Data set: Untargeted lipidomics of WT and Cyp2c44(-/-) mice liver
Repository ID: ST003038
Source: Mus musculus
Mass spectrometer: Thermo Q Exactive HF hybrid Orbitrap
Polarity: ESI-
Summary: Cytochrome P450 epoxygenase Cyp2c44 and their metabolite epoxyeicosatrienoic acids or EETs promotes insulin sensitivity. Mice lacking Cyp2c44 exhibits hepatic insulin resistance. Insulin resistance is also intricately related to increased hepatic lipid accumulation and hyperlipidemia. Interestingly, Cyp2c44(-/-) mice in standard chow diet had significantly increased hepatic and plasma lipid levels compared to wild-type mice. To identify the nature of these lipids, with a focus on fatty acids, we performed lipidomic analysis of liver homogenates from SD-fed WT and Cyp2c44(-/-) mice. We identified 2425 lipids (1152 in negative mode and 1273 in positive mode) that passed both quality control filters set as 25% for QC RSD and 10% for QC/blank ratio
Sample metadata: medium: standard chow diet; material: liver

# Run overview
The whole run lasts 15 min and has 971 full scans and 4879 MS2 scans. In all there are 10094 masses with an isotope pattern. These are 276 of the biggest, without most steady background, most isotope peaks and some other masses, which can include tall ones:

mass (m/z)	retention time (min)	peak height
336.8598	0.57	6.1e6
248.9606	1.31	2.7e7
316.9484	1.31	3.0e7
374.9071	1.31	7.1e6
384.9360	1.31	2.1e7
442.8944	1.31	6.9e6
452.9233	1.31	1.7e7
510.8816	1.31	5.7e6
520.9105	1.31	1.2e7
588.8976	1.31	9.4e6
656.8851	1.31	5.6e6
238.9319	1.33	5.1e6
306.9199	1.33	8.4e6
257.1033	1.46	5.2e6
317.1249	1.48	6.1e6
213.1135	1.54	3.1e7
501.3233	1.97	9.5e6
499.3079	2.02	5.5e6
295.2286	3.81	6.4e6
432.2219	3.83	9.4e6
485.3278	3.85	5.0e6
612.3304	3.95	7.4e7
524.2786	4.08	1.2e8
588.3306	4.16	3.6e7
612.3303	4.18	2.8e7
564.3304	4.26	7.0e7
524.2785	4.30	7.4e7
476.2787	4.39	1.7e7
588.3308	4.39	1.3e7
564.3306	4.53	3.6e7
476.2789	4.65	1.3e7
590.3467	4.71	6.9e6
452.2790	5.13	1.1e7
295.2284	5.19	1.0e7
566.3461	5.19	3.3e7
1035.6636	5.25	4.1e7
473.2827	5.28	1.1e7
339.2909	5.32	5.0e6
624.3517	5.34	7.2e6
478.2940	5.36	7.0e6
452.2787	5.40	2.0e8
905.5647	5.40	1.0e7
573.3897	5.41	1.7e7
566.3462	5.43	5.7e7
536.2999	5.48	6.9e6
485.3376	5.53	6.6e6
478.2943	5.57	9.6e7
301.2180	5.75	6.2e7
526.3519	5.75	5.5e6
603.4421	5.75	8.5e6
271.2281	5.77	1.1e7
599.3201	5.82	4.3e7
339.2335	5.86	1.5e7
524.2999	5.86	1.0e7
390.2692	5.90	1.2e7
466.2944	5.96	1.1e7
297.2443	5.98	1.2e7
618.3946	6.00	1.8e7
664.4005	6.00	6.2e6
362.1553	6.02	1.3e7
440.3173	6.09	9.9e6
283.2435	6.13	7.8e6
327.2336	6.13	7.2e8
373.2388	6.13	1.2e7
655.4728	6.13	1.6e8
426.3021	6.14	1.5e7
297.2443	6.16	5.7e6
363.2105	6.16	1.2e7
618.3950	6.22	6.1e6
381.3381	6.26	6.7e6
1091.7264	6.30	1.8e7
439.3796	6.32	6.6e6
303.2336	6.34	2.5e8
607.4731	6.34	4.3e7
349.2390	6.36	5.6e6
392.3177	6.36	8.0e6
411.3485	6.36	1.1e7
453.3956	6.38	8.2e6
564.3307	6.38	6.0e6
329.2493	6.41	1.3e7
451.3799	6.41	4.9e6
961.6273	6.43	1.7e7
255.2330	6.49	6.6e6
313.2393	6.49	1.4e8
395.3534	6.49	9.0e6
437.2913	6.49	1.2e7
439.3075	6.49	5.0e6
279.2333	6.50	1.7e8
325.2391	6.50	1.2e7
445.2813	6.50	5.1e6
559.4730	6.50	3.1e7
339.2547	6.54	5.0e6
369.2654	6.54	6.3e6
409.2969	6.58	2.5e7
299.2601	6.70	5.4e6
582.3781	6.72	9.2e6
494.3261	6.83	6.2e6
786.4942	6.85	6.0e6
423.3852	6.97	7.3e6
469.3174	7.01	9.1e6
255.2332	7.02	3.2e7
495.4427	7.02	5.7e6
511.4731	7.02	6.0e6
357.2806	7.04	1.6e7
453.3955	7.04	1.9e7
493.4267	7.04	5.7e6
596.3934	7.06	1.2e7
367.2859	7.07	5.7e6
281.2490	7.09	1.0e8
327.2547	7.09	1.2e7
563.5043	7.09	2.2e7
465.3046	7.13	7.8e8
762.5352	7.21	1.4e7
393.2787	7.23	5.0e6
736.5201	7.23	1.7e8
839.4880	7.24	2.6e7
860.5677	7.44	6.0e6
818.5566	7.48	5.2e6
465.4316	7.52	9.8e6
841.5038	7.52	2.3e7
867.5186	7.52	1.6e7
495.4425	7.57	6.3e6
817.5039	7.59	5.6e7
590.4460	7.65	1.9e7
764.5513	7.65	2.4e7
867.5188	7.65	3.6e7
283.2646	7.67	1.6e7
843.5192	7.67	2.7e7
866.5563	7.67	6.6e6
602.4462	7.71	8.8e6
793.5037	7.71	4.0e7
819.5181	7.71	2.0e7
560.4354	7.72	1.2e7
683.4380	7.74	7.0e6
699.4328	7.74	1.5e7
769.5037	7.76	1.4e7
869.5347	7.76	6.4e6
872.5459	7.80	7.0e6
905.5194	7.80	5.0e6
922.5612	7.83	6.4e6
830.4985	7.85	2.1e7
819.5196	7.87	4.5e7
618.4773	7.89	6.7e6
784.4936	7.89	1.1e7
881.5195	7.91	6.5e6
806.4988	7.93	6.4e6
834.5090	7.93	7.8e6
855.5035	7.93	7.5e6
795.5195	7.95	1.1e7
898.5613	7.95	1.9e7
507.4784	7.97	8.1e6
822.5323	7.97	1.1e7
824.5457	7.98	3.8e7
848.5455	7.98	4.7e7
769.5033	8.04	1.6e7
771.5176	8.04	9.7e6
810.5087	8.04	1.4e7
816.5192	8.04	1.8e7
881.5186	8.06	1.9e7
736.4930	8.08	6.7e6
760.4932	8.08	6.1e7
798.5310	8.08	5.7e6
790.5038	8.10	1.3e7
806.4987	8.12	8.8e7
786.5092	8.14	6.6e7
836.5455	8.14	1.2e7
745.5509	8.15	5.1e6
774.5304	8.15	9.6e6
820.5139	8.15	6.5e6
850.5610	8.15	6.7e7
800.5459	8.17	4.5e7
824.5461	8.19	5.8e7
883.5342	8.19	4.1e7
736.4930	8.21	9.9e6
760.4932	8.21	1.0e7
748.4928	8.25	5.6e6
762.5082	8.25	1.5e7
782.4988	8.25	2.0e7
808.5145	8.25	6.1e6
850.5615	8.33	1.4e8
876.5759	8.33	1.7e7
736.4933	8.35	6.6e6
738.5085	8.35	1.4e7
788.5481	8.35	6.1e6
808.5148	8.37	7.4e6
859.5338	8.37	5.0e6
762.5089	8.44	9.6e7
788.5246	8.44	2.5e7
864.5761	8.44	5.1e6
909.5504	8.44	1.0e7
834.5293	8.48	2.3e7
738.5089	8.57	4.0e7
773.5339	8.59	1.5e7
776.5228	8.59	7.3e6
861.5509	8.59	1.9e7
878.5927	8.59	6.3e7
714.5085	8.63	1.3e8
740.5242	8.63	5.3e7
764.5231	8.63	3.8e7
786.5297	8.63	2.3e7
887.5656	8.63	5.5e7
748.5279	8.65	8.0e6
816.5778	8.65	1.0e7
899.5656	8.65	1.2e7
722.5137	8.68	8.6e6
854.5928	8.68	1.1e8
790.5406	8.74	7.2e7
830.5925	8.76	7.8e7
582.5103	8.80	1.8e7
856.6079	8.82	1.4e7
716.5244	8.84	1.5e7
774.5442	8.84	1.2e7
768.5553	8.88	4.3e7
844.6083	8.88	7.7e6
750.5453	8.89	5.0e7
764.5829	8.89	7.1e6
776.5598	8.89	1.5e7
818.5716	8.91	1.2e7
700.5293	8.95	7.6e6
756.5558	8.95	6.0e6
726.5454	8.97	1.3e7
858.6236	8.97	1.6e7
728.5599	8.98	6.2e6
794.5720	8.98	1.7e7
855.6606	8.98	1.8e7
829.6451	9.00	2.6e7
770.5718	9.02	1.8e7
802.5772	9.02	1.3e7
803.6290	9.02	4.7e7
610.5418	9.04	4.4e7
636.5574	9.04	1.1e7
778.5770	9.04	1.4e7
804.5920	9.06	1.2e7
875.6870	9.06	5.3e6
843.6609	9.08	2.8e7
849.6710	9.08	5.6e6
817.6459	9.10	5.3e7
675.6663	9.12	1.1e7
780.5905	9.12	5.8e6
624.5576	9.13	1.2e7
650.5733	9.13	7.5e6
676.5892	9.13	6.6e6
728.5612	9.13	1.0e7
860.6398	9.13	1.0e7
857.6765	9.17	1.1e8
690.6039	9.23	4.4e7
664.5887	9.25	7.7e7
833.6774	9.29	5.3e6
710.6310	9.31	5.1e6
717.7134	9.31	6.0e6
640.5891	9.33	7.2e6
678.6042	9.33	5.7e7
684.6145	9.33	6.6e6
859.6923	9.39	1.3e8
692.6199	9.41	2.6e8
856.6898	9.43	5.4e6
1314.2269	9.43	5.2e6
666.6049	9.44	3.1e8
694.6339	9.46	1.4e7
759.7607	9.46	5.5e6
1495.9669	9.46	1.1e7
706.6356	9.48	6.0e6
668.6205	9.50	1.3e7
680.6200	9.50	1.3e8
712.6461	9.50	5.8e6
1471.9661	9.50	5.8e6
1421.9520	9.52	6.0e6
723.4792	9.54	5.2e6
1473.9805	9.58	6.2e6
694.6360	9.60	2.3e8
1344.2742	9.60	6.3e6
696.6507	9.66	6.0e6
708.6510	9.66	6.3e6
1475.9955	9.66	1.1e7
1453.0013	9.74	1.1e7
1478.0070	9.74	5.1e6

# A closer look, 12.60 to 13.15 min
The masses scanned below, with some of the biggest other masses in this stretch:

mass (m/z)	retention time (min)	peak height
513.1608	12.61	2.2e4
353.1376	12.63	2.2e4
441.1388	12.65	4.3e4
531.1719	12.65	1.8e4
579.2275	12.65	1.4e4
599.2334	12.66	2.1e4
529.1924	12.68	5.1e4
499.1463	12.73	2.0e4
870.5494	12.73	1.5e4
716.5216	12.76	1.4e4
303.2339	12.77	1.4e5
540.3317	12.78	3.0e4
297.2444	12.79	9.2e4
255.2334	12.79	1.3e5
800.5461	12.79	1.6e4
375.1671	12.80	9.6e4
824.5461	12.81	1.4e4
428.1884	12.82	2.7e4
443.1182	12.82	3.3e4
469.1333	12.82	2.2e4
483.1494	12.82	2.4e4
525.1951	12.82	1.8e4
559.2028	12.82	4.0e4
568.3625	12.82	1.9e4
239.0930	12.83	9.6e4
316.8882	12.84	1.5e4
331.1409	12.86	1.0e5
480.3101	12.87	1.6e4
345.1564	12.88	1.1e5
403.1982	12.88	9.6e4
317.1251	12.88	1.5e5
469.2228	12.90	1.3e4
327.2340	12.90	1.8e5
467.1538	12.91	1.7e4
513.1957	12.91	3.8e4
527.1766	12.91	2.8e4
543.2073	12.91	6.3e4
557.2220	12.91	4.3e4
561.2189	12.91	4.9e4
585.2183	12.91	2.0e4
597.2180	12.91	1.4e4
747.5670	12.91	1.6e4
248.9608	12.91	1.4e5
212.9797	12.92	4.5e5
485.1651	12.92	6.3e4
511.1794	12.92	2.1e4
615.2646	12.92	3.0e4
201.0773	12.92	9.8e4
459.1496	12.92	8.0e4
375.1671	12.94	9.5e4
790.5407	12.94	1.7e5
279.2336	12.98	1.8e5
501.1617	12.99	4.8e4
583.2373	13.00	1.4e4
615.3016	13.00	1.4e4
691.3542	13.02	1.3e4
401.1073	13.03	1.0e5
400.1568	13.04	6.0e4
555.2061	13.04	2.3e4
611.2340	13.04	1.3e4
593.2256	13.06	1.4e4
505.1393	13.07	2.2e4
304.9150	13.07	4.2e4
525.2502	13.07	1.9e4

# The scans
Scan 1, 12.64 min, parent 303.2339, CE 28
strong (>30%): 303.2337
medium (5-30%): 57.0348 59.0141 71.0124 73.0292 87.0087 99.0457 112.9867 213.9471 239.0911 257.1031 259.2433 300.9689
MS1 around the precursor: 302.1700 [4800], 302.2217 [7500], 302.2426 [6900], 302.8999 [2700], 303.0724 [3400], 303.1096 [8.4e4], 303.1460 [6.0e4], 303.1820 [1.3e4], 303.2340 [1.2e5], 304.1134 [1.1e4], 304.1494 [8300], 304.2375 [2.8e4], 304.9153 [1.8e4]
Best ion formula, uncertain: C20H31O2-. This scan alone may not settle the call. The spectrum may be mixed.

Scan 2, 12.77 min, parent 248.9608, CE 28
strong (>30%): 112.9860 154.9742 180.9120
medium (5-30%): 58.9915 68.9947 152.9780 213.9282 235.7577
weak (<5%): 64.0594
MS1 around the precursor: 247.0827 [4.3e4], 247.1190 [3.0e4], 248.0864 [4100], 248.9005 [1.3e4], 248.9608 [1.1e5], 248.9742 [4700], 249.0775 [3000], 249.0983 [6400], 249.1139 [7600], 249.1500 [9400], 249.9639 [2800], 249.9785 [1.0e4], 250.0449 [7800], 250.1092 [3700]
Reads as inorganic or metal-containing ion. Estimated probability 0.80.

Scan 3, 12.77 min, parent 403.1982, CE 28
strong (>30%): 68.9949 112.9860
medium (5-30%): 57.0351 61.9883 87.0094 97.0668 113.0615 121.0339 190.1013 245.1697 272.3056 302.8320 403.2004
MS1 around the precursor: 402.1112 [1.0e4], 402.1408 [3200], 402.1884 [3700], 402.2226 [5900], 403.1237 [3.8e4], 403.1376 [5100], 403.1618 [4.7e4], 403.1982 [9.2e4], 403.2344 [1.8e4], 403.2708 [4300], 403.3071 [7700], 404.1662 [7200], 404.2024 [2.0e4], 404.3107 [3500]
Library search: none. Formula: undetermined. By mass alone: 113.0615 C6H9O2-, 87.0094 C3H3O3-, 57.0351 C3H5O-. The spectrum may be mixed.

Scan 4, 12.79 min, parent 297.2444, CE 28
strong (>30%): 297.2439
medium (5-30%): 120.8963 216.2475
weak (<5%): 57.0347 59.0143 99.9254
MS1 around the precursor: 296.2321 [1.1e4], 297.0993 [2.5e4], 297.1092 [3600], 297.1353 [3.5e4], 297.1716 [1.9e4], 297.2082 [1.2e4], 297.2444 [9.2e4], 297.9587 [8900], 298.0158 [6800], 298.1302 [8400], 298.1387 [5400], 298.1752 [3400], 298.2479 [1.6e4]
Best ion formula, uncertain: C18H33O3-. The spectrum may be mixed.

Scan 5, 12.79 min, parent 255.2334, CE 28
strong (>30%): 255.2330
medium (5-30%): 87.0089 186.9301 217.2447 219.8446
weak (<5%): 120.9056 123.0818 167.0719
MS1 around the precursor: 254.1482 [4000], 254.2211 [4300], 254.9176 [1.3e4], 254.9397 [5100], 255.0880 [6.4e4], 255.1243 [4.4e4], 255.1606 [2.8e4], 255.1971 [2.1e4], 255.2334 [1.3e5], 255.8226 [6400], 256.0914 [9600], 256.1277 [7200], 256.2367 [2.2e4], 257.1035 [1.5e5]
Best ion formula, uncertain: C16H31O2-. Possibly formed in the source. The spectrum may be mixed.

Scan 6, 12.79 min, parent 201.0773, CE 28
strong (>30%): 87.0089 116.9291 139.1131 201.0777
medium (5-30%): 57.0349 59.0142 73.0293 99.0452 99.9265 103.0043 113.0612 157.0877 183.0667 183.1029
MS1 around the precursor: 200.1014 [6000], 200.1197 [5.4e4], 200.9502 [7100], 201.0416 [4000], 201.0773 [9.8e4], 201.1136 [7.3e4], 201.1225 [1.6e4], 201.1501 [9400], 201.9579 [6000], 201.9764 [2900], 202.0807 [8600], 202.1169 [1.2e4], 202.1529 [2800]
Best ion formula, uncertain: C9H13O5-. This spectrum alone may not be enough to confirm it. Estimated probability 0.71. The spectrum may be mixed.
Fragment ions:
201.0777 C9H13O5- (precursor)
183.0667 C9H11O4- (H2O lost)
157.0877 C8H13O3- (CO2 lost)
113.0612 C6H9O2- (C3H4O3 lost)
103.0043 C3H3O4- (C6H10O lost)
99.0452 C5H7O2-
87.0089 C3H3O3-
73.0293 C3H5O2-
59.0142 C2H3O2-
57.0349 C3H5O-

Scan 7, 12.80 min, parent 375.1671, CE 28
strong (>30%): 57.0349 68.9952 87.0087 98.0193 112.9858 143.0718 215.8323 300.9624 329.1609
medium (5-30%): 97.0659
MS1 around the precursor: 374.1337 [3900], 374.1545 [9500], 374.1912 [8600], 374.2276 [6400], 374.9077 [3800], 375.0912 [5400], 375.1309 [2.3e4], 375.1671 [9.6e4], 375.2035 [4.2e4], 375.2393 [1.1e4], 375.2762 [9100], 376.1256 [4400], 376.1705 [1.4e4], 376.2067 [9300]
Best ion formula, uncertain: C17H27O9-. This scan alone may not settle the call. Estimated probability 0.78.
Fragment ions:
329.1609 C16H25O7- (CH2O2 lost)
143.0718 C7H11O3-
97.0659 C6H9O-
87.0087 C3H3O3-
57.0349 C3H5O-

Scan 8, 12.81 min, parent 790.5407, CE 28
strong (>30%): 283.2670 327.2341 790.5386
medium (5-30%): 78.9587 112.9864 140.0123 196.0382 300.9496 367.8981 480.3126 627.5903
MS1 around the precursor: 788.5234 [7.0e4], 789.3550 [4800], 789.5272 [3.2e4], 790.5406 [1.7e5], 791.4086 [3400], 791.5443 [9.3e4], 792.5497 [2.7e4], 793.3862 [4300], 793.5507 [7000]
Ion formula C45H77NO8P-; adduct and structure open.

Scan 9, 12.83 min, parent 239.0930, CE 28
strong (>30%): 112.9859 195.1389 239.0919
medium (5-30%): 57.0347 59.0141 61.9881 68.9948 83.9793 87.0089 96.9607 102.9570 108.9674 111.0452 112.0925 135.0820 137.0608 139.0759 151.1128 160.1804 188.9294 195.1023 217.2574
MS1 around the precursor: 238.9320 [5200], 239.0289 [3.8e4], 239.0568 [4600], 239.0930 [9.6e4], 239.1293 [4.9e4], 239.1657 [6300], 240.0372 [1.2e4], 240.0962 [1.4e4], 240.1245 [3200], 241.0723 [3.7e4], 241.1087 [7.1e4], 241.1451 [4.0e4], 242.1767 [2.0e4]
Ion formula C12H15O5-; adduct and structure open. Another ion of the same compound would help confirm this. Some main peaks are unassigned, so the spectrum may be mixed. The spectrum may be mixed.

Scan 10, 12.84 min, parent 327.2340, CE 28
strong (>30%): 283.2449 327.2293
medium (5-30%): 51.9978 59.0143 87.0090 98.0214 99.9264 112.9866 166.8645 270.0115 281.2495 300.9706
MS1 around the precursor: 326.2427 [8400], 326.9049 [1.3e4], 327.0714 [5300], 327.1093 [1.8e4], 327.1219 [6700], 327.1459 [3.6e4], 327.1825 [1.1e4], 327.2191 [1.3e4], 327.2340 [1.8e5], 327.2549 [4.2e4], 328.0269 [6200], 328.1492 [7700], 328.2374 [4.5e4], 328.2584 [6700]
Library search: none. Formula: undetermined. Neutral losses: CO2 to 283.2449. By mass alone: 87.0090 C3H3O3-, 59.0143 C2H3O2-.

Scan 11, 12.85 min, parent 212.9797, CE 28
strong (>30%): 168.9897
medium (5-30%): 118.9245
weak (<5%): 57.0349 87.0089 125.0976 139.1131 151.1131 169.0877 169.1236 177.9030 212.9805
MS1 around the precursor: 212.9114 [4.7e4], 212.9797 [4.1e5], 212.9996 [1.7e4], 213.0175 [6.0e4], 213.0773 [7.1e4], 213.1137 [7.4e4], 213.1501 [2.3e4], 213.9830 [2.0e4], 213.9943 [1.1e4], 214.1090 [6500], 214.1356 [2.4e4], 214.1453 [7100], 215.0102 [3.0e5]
[M-H]- of C4HF7O2; best candidate, uncertain: PFBA, O=C(O)C(F)(F)C(F)(F)C(F)(F)F. Estimated probability 0.57. Class: Alkyl halides.
Candidates for C4HF7O2 [M-H]-, with the chance of each:
PFBA, O=C(O)C(F)(F)C(F)(F)C(F)(F)F: 0.57
something else: 0.43
Fragment ions:
212.9805 C4F7O2- (precursor)
168.9897 C3F7- (CO2 lost)

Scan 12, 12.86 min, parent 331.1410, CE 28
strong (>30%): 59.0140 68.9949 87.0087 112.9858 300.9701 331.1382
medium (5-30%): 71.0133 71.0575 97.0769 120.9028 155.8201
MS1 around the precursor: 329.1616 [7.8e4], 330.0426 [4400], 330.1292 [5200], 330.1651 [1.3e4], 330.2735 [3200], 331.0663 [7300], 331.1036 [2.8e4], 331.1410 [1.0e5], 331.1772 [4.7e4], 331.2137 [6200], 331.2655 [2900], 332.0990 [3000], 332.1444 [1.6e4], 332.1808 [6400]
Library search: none. Formula: undetermined. By mass alone: 97.0769 C5H9N2-, 87.0087 C3H3O3-, 71.0133 C3H3O2-, 59.0140 C2H3O2-.

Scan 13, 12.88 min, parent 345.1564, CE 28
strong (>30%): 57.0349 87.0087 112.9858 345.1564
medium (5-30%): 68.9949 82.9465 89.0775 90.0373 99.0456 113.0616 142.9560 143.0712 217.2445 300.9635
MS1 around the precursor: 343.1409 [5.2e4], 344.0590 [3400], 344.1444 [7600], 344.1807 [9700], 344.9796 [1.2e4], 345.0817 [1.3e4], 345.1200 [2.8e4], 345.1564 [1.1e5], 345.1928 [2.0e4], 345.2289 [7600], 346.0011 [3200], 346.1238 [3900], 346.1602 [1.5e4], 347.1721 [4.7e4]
Reads as magnesium adduct ion (MgC15H28NO4Cl-). Estimated probability 0.52.

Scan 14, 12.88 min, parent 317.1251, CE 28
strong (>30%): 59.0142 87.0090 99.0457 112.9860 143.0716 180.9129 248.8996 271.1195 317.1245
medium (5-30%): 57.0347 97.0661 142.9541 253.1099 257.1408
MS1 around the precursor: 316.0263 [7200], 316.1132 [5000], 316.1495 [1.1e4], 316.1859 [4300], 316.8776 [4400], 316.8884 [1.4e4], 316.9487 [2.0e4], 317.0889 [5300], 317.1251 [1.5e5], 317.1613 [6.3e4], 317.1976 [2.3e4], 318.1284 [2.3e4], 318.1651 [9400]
Best ion formula, uncertain: C14H21O8-. This spectrum alone may not be enough to confirm it. Estimated probability 0.78.
Fragment ions:
317.1245 C14H21O8- (precursor)
271.1195 C13H19O6- (CH2O2 lost)
143.0716 C7H11O3-
99.0457 C5H7O2-
97.0661 C6H9O-
87.0090 C3H3O3-
59.0142 C2H3O2-
57.0347 C3H5O-

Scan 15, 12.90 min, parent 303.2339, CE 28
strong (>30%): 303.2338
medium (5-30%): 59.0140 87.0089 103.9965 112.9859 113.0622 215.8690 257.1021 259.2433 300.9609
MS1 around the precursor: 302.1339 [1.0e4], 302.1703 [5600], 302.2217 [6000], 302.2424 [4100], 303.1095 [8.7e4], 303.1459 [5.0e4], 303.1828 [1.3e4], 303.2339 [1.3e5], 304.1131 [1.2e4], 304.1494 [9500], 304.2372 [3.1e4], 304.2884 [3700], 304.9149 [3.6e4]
Best ion formula, uncertain: C20H31O2-. This scan alone may not settle the call. The spectrum may be mixed.

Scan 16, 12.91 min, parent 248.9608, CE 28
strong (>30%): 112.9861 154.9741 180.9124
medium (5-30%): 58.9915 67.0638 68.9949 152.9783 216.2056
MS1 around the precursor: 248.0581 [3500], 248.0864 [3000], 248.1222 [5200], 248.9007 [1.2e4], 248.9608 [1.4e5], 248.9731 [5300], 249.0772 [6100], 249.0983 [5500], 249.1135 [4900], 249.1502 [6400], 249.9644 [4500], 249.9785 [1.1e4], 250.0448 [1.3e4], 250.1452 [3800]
Reads as inorganic or metal-containing ion. Estimated probability 0.80.

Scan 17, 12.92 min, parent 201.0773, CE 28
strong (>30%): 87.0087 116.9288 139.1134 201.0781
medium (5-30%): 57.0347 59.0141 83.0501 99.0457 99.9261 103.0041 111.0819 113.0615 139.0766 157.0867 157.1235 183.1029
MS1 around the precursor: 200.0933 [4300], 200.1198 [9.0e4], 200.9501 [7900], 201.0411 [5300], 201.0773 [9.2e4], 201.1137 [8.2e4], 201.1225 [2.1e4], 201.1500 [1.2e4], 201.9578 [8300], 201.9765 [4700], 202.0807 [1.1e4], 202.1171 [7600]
Best ion formula, uncertain: C9H13O5-. This spectrum alone may not be enough to confirm it. Estimated probability 0.71. The spectrum may be mixed.
Fragment ions:
201.0781 C9H13O5- (precursor)
157.0867 C8H13O3- (CO2 lost)
139.0766 C8H11O2- (CH2O3 lost)
113.0615 C6H9O2- (C3H4O3 lost)
111.0819 C7H11O- (C2H2O4 lost)
103.0041 C3H3O4- (C6H10O lost)
99.0457 C5H7O2-
87.0087 C3H3O3-
83.0501 C5H7O-
59.0141 C2H3O2-
57.0347 C3H5O-

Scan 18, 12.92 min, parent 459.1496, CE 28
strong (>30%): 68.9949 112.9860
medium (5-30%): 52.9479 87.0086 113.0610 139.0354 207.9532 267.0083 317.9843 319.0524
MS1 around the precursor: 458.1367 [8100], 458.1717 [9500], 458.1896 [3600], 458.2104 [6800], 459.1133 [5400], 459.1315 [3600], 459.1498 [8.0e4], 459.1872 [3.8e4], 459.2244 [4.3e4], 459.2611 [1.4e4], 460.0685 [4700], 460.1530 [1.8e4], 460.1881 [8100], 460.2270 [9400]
Best ion formula, uncertain: C18H26F3O10-. Another ion of the same compound would help confirm this. Estimated probability 0.76. The spectrum may be mixed.
Fragment ions:
113.0610 C6H9O2-
112.9860 C2F3O2-
87.0086 C3H3O3-
68.9949 CF3-

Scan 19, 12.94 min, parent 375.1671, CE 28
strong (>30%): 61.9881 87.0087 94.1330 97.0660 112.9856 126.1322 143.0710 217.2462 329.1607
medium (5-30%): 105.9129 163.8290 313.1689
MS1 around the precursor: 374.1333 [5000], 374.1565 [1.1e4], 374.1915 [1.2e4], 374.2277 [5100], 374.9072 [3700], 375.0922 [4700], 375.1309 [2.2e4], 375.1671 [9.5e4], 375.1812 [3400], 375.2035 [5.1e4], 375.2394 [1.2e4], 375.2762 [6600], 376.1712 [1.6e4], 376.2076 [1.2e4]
Ion formula C17H27O9-; adduct and structure open. This scan alone may not settle the call. The spectrum may be mixed.

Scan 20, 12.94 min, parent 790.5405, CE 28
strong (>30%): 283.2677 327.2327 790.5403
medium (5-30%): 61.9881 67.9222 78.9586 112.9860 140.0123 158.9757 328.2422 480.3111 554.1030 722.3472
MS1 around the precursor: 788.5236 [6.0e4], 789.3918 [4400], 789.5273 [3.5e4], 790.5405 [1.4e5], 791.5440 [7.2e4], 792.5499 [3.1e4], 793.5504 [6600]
Ion formula C45H77NO8P-; adduct and structure open.

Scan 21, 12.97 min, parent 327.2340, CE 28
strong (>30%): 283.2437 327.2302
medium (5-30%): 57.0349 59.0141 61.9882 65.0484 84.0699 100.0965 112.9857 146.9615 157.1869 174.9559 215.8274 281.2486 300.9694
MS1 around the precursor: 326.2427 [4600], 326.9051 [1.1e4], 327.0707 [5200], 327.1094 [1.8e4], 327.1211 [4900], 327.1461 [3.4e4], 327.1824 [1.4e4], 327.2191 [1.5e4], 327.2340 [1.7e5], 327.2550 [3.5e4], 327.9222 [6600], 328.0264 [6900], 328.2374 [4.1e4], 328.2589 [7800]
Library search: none. Formula: undetermined. Neutral losses: CO2 to 283.2437. By mass alone: 59.0141 C2H3O2-, 57.0349 C3H5O-.

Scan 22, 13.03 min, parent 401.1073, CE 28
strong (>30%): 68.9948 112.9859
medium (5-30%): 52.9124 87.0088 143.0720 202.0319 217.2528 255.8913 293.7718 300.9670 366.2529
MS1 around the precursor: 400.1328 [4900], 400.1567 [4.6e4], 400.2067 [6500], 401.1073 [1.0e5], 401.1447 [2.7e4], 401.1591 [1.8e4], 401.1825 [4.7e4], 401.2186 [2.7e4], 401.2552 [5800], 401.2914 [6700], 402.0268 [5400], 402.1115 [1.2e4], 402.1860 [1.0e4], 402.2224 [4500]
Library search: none. Formula: undetermined. By mass alone: 143.0720 C7H11O3-, 87.0088 C3H3O3-. The spectrum may be mixed.

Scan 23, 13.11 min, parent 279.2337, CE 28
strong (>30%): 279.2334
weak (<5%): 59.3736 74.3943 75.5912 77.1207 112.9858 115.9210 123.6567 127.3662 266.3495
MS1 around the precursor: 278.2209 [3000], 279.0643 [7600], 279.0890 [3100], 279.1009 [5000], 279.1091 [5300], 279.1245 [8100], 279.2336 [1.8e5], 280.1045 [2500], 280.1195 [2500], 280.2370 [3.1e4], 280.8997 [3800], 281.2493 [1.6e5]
Best ion formula, uncertain: C18H31O2-. This scan alone may not settle the call.

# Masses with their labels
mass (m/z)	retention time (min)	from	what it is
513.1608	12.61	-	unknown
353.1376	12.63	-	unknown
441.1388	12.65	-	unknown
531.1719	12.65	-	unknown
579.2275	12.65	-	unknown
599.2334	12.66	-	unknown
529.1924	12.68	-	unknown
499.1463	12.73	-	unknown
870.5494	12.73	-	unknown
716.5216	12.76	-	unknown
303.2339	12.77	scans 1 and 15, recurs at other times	tentatively C20H31O2- (the spectrum may be mixed) (perhaps background, or a peak's tail)
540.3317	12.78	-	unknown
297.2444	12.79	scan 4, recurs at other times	tentatively C18H33O3- (the spectrum may be mixed) (perhaps background, or a peak's tail)
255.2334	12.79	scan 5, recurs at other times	tentatively C16H31O2- (the spectrum may be mixed) (perhaps background, or a peak's tail)
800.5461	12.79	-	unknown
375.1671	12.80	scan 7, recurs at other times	tentatively C17H27O9- (perhaps background, or a peak's tail)
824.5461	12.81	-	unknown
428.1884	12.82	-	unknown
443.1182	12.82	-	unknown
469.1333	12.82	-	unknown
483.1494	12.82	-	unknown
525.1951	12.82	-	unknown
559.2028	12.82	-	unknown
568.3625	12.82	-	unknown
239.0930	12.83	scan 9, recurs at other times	probably C12H15O5- (the spectrum may be mixed) (perhaps background, or a peak's tail)
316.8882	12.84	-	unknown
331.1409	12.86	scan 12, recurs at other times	unknown (perhaps background, or a peak's tail)
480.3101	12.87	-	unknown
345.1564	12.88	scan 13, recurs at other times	probably a magnesium adduct ion (perhaps background, or a peak's tail)
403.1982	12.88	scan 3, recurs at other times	unknown (perhaps background, or a peak's tail)
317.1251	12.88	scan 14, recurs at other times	tentatively C14H21O8- (perhaps background, or a peak's tail)
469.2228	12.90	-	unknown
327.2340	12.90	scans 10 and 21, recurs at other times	unknown (perhaps background, or a peak's tail)
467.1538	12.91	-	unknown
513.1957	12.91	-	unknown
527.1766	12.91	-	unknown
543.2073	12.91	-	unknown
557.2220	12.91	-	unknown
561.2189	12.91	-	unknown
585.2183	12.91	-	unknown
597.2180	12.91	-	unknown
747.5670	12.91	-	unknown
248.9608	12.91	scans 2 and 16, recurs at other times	probably an inorganic or metal-containing ion (perhaps background, or a peak's tail)
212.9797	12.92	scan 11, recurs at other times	tentatively PFBA, C4HF7O2 [M-H]-, usually a lab contaminant (perhaps background, or a peak's tail)
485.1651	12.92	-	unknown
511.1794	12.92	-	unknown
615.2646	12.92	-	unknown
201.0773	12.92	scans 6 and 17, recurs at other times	tentatively C9H13O5- (the spectrum may be mixed) (perhaps background, or a peak's tail)
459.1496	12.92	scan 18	tentatively C18H26F3O10- (the spectrum may be mixed)
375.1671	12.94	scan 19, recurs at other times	probably C17H27O9- (the spectrum may be mixed) (perhaps background, or a peak's tail)
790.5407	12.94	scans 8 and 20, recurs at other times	probably C45H77NO8P- (perhaps background, or a peak's tail)
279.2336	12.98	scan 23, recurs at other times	tentatively C18H31O2- (perhaps background, or a peak's tail)
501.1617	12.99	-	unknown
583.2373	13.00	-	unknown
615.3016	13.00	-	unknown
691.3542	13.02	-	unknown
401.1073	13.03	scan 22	unknown
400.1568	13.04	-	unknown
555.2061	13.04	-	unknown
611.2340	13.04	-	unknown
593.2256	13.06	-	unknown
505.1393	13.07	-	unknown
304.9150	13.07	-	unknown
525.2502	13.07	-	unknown